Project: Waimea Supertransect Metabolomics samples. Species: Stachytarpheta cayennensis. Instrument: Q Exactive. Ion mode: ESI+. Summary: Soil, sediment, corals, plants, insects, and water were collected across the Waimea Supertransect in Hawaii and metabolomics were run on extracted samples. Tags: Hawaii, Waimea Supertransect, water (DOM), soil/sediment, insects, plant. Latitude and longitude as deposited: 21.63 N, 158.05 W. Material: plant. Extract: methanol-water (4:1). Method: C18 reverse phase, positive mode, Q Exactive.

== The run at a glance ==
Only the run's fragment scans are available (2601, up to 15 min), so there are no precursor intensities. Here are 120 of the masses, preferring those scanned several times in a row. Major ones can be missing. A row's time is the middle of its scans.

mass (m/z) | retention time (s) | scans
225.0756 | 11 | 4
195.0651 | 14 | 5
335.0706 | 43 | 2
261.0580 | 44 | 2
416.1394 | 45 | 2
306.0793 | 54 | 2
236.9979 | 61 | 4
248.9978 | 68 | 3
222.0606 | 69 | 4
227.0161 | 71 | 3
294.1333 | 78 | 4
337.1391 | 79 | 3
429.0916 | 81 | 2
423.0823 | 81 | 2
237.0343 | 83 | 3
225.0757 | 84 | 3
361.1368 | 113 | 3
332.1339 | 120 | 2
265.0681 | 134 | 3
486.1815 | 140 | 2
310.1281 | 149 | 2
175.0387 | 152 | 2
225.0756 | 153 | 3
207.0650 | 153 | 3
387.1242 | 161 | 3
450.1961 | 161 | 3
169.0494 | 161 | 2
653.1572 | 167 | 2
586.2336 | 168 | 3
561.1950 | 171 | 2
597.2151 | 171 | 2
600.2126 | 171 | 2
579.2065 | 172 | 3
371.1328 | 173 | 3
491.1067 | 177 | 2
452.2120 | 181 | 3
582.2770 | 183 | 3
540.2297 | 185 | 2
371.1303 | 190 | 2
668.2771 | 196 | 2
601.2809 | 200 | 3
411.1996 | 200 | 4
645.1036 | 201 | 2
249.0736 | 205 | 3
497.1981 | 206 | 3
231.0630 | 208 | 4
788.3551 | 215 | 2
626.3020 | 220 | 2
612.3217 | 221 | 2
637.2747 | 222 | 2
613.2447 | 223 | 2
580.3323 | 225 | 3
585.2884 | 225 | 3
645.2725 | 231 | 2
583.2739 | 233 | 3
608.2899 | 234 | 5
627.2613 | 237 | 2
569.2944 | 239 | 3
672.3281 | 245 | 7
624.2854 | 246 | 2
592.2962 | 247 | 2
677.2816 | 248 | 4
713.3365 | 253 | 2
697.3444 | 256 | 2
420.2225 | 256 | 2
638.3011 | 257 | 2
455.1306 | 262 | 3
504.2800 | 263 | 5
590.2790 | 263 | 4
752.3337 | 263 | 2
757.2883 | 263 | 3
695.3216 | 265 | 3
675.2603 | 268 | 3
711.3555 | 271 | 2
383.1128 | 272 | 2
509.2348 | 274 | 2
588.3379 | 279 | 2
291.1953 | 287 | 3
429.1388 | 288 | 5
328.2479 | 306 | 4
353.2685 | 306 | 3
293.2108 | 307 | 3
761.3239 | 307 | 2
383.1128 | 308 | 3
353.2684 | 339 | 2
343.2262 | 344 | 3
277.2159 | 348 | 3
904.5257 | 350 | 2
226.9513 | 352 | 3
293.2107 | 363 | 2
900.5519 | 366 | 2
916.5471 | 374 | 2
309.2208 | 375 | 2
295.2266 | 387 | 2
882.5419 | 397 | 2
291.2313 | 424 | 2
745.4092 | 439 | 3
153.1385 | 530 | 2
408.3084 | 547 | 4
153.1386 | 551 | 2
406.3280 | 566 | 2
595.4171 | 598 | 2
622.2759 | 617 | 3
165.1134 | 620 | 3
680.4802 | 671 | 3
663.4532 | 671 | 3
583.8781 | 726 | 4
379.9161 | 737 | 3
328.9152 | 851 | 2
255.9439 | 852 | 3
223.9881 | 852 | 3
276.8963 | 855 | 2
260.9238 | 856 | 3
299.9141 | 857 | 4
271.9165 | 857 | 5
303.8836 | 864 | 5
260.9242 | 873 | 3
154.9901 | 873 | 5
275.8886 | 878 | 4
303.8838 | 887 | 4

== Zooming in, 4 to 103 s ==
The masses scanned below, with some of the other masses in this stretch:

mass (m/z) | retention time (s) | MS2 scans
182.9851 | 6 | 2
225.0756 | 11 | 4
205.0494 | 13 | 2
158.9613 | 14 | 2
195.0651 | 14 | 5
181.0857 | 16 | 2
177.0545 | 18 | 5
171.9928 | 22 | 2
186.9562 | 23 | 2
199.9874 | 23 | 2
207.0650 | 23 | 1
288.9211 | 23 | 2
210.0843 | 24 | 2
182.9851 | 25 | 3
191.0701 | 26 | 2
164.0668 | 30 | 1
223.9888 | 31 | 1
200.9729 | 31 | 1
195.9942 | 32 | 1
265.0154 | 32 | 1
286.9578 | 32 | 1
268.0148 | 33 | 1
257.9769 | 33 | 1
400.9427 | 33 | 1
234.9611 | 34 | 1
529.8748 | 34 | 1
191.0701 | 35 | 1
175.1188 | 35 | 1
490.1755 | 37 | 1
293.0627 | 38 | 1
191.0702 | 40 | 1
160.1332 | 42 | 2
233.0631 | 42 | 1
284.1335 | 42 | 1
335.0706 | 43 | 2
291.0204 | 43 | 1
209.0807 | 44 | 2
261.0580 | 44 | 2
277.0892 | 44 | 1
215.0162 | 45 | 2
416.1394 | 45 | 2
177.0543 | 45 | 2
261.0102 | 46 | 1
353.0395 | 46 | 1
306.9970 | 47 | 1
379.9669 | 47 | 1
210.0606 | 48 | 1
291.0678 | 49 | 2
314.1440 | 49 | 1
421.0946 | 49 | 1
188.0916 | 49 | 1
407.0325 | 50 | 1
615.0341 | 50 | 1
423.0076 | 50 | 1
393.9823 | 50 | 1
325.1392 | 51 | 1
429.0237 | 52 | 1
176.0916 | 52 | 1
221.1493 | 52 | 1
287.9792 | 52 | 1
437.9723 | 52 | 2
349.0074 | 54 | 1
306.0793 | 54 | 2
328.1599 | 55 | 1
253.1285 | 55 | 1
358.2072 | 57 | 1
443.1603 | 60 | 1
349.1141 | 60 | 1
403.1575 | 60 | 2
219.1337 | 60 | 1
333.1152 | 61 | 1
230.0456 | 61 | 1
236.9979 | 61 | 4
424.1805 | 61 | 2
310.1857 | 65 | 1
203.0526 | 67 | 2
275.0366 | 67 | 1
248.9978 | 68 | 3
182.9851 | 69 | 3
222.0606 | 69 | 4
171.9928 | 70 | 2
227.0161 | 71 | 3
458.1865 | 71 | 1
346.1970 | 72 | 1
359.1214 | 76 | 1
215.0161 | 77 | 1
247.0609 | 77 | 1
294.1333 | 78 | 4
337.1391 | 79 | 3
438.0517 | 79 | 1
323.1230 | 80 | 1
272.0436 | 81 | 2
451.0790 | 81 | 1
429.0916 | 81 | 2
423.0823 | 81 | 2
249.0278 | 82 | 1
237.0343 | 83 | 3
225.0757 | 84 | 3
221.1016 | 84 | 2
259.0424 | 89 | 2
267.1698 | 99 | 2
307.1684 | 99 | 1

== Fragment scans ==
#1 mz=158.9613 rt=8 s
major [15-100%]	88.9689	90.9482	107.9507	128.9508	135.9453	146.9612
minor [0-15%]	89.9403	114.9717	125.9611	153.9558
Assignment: Reads as salt cluster ion. Confidence 0.80.

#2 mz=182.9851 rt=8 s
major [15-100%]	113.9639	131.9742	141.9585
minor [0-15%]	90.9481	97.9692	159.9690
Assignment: Reads as inorganic or metal-containing ion. Confidence 0.80.

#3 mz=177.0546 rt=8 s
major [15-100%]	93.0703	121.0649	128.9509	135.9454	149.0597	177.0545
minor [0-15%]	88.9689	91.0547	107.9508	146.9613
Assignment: Tentative composition C10H9O3+. Confidence 0.72.

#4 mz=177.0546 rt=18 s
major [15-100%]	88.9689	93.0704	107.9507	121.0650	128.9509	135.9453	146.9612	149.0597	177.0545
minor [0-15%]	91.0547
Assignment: Tentative composition C10H9O3+. Some main peaks are unassigned, so the spectrum may be mixed.

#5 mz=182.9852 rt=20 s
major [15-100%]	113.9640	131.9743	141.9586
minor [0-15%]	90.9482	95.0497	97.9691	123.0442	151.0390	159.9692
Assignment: Reads as inorganic or metal-containing ion. Confidence 0.80.

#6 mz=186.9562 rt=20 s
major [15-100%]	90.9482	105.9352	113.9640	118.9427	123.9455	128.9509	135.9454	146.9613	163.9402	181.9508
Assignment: Reads as inorganic or metal-containing ion. Confidence 0.80.

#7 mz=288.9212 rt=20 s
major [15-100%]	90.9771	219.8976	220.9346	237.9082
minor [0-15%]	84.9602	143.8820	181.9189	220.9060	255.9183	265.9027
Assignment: Reads as inorganic or metal-containing ion. Confidence 0.80.

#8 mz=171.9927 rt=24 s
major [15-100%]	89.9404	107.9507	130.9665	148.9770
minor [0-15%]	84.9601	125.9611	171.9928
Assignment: Reads as inorganic or metal-containing ion. Confidence 0.80.

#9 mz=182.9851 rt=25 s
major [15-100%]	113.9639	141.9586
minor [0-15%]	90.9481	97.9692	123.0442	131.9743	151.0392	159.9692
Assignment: Reads as inorganic or metal-containing ion. Confidence 0.80.

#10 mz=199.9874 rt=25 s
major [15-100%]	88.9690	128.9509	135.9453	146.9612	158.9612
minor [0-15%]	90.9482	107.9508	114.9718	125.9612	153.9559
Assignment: Reads as inorganic or metal-containing ion. Confidence 0.80.

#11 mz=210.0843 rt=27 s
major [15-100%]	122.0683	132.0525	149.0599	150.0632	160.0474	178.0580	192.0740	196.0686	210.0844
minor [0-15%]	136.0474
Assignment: Composition C11H13O4+; not identified further. What was isolated is the M+1 isotope of that ion.

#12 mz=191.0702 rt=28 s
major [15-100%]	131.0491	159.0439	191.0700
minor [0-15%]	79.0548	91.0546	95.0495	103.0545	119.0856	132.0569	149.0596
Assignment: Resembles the [M+H-H2O]+ spectrum of Sinapyl alcohol (COc1cc(C=CCO)cc(OC)c1O, m/z 193.0859); the precursor differs by -H2. Ion formula C11H11O3+. The scaffold is a hypothesis.

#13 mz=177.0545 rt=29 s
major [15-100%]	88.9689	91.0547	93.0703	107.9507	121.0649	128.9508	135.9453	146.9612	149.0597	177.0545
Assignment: Assigned product ions: 149.0597 C9H9O2+, 121.0649 C8H9O+, 93.0703 C7H9+, 91.0547 C7H7+. Tentative composition C10H9O3+. Some main peaks are unassigned, so the spectrum may be mixed.

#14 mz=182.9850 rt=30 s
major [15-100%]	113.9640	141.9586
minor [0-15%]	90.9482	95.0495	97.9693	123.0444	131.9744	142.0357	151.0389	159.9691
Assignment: Reads as inorganic or metal-containing ion. Confidence 0.80.

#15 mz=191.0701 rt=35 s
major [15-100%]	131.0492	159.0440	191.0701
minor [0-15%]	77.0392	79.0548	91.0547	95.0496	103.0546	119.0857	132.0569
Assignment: Composition C11H11O3+; not identified further. Confidence 1.00.

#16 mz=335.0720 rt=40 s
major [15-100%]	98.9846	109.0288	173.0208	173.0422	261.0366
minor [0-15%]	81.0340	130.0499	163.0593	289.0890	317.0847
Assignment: Fragments with one fitting formula: 130.0499 C5H8NO3+, 109.0288 C6H5O2+, 81.0340 C5H5O+.

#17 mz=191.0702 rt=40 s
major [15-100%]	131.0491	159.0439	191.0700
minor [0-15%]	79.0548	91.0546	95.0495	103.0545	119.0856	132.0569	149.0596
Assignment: Fragment formulas: 159.0439 C10H7O2+, 131.0491 C9H7O+, 119.0856 C9H11+. Level 3: related to the [M+H-H2O]+ ion of Sinapyl alcohol, COc1cc(C=CCO)cc(OC)c1O, with -H2 (-2.0157 Da). That gives C11H11O3+. The scaffold is a hypothesis.

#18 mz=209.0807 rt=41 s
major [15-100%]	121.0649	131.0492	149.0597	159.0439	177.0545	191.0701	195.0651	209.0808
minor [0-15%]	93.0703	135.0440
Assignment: Fragments: 177.0545 C10H9O3+, 149.0597 C9H9O2+. Composition C11H13O4+; not identified further. Confidence 1.00.

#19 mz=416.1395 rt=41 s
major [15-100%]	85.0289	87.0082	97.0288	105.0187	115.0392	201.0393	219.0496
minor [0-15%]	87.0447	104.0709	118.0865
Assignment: Peaks explained: 201.0393 C8H9O6+, 115.0392 C5H7O3+. Likely formula C14H22O13 ([M+NH4]+, ion C14H26NO13+). Confidence 0.96. Class: Organooxygen compounds.

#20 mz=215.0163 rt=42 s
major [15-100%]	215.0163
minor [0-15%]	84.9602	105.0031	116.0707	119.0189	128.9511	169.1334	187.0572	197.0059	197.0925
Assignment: Composition C6H8NaO7+; not identified further. A better scan would help confirm this.

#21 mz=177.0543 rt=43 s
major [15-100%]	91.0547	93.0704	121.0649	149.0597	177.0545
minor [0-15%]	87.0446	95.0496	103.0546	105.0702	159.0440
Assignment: Composition C10H9O3+; not identified further. Confidence 1.00. Class: Benzofurans.

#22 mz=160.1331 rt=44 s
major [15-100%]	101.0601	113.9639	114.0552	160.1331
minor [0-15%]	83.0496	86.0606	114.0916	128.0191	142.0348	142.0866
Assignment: Composition C8H18NO2+; not identified further. Confidence 0.99.

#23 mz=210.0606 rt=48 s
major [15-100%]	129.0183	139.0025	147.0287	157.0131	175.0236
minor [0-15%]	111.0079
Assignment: [M+NH4]+, C6H8O7, O=C(O)CC(O)(CC(=O)O)C(=O)O, Citric acid [level 2]

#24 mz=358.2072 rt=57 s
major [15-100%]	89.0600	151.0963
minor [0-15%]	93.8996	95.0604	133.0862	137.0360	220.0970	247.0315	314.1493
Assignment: Candidate ion formulas, none certain: C14H32NO9+, score 0.28. Fragments with one fitting formula: 133.0862 C6H13O3+, 89.0600 C4H9O2+.

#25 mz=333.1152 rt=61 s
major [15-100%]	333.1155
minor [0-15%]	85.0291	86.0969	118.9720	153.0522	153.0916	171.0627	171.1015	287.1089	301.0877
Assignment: Losses from the precursor: C6H10O5 to 171.0627, C6H12O6 to 153.0522. Fragments with one fitting formula: 171.1015 C9H15O3+, 153.0916 C9H13O2+, 86.0969 C5H12N+.

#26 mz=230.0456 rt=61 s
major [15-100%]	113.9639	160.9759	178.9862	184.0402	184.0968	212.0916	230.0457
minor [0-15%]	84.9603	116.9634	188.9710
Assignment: Probably not a sample metabolite as such: iron adduct ion, FeC6H14N4O2+. Confidence 0.74.

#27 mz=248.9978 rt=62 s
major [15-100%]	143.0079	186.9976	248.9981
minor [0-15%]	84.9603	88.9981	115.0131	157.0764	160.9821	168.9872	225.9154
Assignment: Reads as inorganic or metal-containing ion. A better scan would help confirm this. Confidence 0.78.

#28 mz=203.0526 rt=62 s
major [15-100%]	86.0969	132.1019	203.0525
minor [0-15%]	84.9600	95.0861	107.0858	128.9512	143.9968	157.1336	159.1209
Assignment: Unassigned.

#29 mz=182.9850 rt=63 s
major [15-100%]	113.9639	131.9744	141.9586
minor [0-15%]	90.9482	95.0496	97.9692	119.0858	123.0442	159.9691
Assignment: Reads as inorganic or metal-containing ion. Confidence 0.80.

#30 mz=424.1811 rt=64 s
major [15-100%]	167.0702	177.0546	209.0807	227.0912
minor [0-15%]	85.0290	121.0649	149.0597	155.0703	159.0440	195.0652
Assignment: Likely formula C17H26O11 ([M+NH4]+, ion C17H30NO11+). Confidence 1.00.
Structure candidates for C17H26O11 [M+NH4]+, most likely first: COc1cc(C(O)C(O)CO)cc(OC)c1OC1OC(CO)C(O)C(O)C1O (15%); COc1cc(C(O)C(CO)OC2OC(CO)C(O)C(O)C2O)cc(OC)c1O (13%); COc1cc(C(OC2OC(CO)C(O)C(O)C2O)C(O)CO)cc(OC)c1O (12%); COc1cc(C(O)C(O)COC2OC(CO)C(O)C(O)C2O)cc(OC)c1O (3%); other (57%)

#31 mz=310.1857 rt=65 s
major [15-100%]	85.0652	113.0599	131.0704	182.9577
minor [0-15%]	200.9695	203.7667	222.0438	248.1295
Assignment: Fragments with one fitting formula: 131.0704 C6H11O3+, 113.0599 C6H9O2+, 85.0652 C5H9O+.

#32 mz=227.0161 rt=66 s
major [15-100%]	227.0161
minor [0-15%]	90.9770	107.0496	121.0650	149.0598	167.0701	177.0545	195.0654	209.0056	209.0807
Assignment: Tentative composition C7H8NaO7+.

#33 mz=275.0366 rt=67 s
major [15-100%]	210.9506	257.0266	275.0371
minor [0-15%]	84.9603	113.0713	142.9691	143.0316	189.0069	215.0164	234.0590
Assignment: Likely formula C8H12O9 ([M+Na]+, ion C8H12NaO9+). Confidence 0.77.

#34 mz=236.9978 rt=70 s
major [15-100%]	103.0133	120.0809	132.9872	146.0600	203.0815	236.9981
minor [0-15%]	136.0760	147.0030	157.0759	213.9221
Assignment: Reads as inorganic or metal-containing ion. A better scan would help confirm this. Confidence 0.76.

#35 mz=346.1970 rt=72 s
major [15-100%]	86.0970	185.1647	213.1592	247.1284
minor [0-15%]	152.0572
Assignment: Likely formula C15H27N3O6 ([M+H]+, ion C15H28N3O6+). Confidence 1.00. Class: Polypeptides.

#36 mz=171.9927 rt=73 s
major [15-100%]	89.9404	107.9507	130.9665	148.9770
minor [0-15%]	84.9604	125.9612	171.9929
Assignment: Reads as inorganic or metal-containing ion. Confidence 0.80.

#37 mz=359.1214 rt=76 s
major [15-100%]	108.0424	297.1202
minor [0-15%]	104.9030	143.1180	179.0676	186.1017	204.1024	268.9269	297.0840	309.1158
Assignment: Tentative composition C16H20N2NaO6+. Confidence 0.79. Class: Carboxylic acids and derivatives. This ion alone may not settle the call.

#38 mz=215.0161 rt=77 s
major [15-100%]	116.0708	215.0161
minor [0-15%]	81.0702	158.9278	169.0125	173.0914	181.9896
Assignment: Composition C6H8NaO7+; not identified further. A better scan would help confirm this.

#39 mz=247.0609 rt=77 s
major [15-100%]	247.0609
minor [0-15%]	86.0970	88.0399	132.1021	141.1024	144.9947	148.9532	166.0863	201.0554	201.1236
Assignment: Losses from the precursor: CH2O2 to 201.0554. Fragments with one fitting formula: 88.0399 C3H6NO2+, 86.0970 C5H12N+.

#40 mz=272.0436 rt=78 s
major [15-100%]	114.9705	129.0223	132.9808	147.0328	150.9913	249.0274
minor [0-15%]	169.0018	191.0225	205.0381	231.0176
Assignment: Probably not a sample metabolite as such: calcium adduct ion, CaC9H14NO6+. Confidence 0.72.

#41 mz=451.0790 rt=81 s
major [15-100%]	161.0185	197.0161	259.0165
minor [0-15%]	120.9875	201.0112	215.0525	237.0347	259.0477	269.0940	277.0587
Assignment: Unassigned.

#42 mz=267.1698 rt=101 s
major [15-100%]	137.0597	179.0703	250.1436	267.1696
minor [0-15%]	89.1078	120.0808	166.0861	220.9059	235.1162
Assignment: Likely COc1cc(CCC(=O)NCCCCN)ccc1O (C14H22N2O3, [M+H]+). Confidence 0.71. Class: Phenols.
Structure candidates for C14H22N2O3 [M+H]+, most likely first: COc1cc(CCC(=O)NCCCCN)ccc1O (71%); other (29%)

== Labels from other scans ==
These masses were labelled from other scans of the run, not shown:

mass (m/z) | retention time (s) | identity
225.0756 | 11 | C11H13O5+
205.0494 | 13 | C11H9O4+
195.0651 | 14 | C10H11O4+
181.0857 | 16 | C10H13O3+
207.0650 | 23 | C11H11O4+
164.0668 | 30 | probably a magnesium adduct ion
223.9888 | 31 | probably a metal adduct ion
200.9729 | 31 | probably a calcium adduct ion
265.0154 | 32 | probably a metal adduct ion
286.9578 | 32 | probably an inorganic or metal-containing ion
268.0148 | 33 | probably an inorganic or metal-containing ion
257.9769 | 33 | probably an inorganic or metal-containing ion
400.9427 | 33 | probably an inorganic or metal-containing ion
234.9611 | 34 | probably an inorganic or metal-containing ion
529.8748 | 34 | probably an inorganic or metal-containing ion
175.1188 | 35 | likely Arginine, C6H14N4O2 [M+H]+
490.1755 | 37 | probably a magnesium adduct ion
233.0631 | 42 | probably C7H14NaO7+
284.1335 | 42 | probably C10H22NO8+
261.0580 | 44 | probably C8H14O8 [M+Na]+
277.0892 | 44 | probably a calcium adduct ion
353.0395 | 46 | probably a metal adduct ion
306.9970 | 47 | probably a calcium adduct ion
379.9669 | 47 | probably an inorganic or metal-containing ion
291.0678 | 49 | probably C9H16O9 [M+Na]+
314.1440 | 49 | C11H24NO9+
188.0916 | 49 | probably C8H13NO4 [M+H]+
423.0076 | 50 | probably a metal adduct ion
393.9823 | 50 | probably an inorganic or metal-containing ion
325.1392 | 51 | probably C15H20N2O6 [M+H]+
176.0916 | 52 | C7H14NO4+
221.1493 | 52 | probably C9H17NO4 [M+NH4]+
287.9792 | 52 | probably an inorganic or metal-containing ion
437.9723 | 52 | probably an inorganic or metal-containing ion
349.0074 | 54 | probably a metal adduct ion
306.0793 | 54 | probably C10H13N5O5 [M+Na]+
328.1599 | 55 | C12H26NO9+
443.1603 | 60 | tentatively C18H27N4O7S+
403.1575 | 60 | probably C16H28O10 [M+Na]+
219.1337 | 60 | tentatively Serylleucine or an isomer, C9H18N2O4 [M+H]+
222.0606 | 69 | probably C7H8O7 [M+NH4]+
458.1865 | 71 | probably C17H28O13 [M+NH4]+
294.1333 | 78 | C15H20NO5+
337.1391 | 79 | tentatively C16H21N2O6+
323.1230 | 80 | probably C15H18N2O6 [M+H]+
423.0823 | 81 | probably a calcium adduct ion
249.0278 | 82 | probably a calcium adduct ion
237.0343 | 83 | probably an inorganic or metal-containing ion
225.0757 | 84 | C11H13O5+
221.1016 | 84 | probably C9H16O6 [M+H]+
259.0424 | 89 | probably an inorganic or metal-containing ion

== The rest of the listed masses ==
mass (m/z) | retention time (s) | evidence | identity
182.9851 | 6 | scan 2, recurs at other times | probably an inorganic or metal-containing ion (perhaps background, or a peak's tail)
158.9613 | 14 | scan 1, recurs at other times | probably a salt cluster ion (perhaps background, or a peak's tail)
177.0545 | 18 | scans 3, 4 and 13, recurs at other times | tentatively C10H9O3+ (perhaps background, or a peak's tail)
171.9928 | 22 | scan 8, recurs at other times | probably an inorganic or metal-containing ion (perhaps background, or a peak's tail)
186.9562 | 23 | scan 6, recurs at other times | probably an inorganic or metal-containing ion (perhaps background, or a peak's tail)
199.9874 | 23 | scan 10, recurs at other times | probably an inorganic or metal-containing ion (perhaps background, or a peak's tail)
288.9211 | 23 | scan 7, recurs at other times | probably an inorganic or metal-containing ion (perhaps background, or a peak's tail)
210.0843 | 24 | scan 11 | perhaps an isotope peak of C11H13O4+
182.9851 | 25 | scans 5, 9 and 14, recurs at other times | probably an inorganic or metal-containing ion (perhaps background, or a peak's tail)
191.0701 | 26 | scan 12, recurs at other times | C11H11O3+ (perhaps background, or a peak's tail)
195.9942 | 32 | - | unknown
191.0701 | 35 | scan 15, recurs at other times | C11H11O3+ (perhaps background, or a peak's tail)
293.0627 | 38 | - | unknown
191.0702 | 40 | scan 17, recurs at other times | C11H11O3+ (perhaps background, or a peak's tail)
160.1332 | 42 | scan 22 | C8H18NO2+
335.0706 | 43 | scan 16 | unknown
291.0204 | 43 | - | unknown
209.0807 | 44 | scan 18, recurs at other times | C11H13O4+ (perhaps background, or a peak's tail)
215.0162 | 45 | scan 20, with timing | probably [M+Na]+ of the molecule that gives 210.0606 (putatively Citric acid)
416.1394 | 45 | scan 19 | probably C14H22O13 [M+NH4]+
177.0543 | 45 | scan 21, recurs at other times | C10H9O3+ (perhaps background, or a peak's tail)
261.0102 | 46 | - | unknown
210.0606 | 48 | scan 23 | putatively Citric acid, C6H8O7 [M+NH4]+
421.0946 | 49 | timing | probably [M+Na]+ of the molecule that gives 416.1394 (C14H22O13)
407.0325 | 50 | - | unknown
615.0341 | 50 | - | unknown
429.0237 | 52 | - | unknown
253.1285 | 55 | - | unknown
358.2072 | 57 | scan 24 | unknown
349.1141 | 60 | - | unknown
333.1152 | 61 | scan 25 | unknown
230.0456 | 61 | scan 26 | probably an iron adduct ion
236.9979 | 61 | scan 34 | probably an inorganic or metal-containing ion
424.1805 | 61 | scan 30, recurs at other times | probably C17H26O11 [M+NH4]+ (perhaps background, or a peak's tail)
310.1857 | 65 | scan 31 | unknown
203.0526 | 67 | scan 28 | unknown
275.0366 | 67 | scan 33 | probably C8H12O9 [M+Na]+
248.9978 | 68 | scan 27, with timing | probably [M+2Na-H]+ of the molecule that gives 222.0606 (C7H8O7)
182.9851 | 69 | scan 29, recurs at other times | probably an inorganic or metal-containing ion (perhaps background, or a peak's tail)
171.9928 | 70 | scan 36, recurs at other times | probably an inorganic or metal-containing ion (perhaps background, or a peak's tail)
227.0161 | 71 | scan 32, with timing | probably [M+Na]+ of the molecule that gives 222.0606 (C7H8O7)
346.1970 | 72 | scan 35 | probably C15H27N3O6 [M+H]+
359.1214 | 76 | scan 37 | tentatively C16H20N2NaO6+
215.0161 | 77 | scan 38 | probably C6H8NaO7+
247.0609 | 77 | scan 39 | unknown
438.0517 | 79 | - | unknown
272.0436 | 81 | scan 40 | probably a calcium adduct ion
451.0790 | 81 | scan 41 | unknown
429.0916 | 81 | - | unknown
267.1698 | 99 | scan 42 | likely COc1cc(CCC(=O)NCCCCN)ccc1O, C14H22N2O3 [M+H]+
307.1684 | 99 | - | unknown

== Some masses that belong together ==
- At 45 s, 2 masses probably come from one molecule, C14H22O13: 416.1394 [M+NH4]+ and 421.0946 [M+Na]+.
- At 48 s, 2 masses probably come from one molecule, putatively Citric acid (C6H8O7): 210.0606 [M+NH4]+ and 215.0162 [M+Na]+.
- At 69 s, 3 masses probably come from one molecule, C7H8O7: 222.0606 [M+NH4]+, 227.0161 [M+Na]+ and 248.9978 [M+2Na-H]+.